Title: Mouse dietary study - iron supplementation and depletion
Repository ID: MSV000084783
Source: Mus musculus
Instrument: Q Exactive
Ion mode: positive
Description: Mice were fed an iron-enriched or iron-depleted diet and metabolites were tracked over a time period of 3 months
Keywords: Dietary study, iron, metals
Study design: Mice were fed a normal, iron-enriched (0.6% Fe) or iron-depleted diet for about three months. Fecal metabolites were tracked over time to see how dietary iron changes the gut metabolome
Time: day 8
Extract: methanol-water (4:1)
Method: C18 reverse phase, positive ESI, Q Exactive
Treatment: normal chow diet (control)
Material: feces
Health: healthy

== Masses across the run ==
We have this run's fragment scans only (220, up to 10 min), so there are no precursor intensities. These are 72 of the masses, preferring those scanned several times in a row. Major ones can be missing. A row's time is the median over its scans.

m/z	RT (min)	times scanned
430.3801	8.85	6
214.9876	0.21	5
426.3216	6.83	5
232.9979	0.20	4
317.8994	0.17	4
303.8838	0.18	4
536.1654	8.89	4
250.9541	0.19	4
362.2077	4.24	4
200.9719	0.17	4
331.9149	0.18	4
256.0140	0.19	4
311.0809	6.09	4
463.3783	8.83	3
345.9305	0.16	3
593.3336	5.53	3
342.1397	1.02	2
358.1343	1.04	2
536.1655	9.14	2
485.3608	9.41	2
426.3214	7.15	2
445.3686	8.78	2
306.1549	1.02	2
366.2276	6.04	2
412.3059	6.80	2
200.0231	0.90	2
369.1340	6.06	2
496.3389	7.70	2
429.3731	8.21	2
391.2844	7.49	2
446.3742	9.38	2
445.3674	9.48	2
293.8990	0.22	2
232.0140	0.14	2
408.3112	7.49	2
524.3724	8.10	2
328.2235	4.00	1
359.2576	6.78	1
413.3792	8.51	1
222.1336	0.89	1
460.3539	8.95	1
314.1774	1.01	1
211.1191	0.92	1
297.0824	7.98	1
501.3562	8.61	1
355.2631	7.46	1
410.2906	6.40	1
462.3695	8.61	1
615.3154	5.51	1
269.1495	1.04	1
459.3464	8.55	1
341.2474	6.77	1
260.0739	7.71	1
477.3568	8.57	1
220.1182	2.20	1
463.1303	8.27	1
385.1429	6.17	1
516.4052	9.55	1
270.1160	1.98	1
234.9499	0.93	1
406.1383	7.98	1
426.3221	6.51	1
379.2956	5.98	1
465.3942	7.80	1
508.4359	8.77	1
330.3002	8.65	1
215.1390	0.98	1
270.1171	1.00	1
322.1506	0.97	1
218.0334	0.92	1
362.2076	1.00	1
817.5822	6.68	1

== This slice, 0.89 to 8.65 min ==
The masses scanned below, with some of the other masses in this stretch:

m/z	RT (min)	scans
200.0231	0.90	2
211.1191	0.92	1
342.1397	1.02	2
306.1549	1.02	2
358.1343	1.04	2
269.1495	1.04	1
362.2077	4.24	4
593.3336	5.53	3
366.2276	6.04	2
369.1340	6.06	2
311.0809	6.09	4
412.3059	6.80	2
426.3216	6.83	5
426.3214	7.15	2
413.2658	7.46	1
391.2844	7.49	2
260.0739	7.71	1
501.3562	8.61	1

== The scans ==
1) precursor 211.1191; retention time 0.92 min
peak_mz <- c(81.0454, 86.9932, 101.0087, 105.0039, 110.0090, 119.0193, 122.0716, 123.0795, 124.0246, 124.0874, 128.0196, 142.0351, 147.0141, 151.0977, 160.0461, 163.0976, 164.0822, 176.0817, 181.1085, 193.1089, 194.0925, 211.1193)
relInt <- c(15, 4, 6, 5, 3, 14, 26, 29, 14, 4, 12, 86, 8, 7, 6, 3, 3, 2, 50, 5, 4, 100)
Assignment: Best ion formula, uncertain: C9H15N4O2+. This spectrum alone may not be enough to confirm it.

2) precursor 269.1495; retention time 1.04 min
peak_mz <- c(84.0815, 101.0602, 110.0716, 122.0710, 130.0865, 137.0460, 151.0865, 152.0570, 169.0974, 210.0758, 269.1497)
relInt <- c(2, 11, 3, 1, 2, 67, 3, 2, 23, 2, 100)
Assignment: Small ions: 169.0974 C8H13N2O2+, 101.0602 C5H9O2+. Formula: undetermined. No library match.

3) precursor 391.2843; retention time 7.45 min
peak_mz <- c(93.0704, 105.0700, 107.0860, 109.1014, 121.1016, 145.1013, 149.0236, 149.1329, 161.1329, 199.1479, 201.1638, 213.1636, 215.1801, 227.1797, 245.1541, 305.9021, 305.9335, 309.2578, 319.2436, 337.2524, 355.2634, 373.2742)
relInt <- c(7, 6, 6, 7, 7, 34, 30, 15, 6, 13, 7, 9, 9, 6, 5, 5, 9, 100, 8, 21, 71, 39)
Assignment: C24H38O4, seen as [M+H]+. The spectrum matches 12-Ketolithocholic acid, CC(CCC(=O)O)C1CCC2C3CCC4CC(O)CCC4(C)C3CC(=O)C12C (MSI level 2). Class: Steroids and steroid derivatives.
Assigned peaks:
  m/z 373.2742 C24H37O3+ (loss of H2O)
  m/z 355.2634 C24H35O2+ (loss of 2 H2O)
  m/z 337.2524 C24H33O+ (loss of 3 H2O)
  m/z 319.2436 C24H31+
  m/z 309.2578 C23H33+
  m/z 245.1541 C16H21O2+
  m/z 227.1797 C17H23+
  m/z 215.1801 C16H23+
  m/z 213.1636 C16H21+
  m/z 201.1638 C15H21+
  m/z 199.1479 C15H19+
  m/z 161.1329 C12H17+
  m/z 149.1329 C11H17+
  m/z 149.0236 C8H5O3+
  m/z 145.1013 C11H13+
  m/z 121.1016 C9H13+
  m/z 109.1014 C8H13+
  m/z 107.0860 C8H11+
  m/z 105.0700 C8H9+

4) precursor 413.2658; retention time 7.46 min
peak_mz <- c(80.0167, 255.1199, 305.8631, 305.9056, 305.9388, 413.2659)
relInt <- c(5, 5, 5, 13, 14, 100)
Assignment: Appears at about the same time as scan 3, and together they fit one molecule, C24H38O4, as [M+H]+ there and [M+Na]+ here. That would make the ion C24H38NaO4+.

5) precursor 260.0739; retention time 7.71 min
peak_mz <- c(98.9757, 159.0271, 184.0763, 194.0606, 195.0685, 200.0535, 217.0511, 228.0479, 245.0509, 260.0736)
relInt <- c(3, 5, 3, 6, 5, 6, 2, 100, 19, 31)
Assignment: Ion C14H14NO2S+, likely [M+H]+ of C14H13NO2S; structure open.
Assigned peaks:
  m/z 260.0736 C14H14NO2S+ (precursor)
  m/z 245.0509 C13H11NO2S+•
  m/z 228.0479 C13H10NOS+ (loss of CH4O)
  m/z 200.0535 C12H10NS+ (loss of C2H4O2)
  m/z 194.0606 C13H8NO+
  m/z 159.0271 C10H7S+
Chance of each structure for C14H13NO2S [M+H]+:
  COC(=O)C1=CSC(C)c2c1[nH]c1ccccc21 (12%)
  other (88%)

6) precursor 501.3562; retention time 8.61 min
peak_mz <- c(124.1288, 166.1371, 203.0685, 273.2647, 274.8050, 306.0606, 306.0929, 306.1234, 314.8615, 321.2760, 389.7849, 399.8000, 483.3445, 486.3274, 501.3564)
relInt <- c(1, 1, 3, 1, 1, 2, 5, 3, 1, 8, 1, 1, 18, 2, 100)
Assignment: Ranked ion formulas (unconfirmed): C29H50NaO5+ 0.74. If right, neutral C29H50O5, [M+Na]+. If C29H50NaO5+: fragments: 483.3445 C29H48NaO4+, 321.2760 C19H38NaO2+, 203.0685 C10H12NaO3+. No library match.

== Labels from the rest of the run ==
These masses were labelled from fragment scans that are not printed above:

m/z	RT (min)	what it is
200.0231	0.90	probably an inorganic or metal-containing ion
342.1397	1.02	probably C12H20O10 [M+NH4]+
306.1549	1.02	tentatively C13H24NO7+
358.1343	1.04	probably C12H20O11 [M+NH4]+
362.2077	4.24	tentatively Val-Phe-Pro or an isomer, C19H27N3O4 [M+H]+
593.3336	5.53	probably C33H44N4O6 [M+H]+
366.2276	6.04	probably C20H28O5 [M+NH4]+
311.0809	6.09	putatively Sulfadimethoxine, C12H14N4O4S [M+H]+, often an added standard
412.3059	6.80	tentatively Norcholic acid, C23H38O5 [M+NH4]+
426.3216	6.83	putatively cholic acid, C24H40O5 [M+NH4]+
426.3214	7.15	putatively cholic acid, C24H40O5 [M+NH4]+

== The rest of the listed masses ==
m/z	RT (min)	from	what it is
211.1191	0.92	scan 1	tentatively C9H15N4O2+
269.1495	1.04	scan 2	unknown
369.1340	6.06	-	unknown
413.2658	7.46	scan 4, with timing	probably [M+Na]+ of the molecule that gives 391.2844 (putatively 12-Ketolithocholic acid)
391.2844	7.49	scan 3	putatively 12-Ketolithocholic acid, C24H38O4 [M+H]+
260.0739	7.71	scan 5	probably C14H13NO2S [M+H]+
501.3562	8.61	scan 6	unknown

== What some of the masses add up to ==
- At 7.49 min, 2 masses probably come from one molecule, putatively 12-Ketolithocholic acid (C24H38O4): 391.2844 [M+H]+ and 413.2658 [M+Na]+.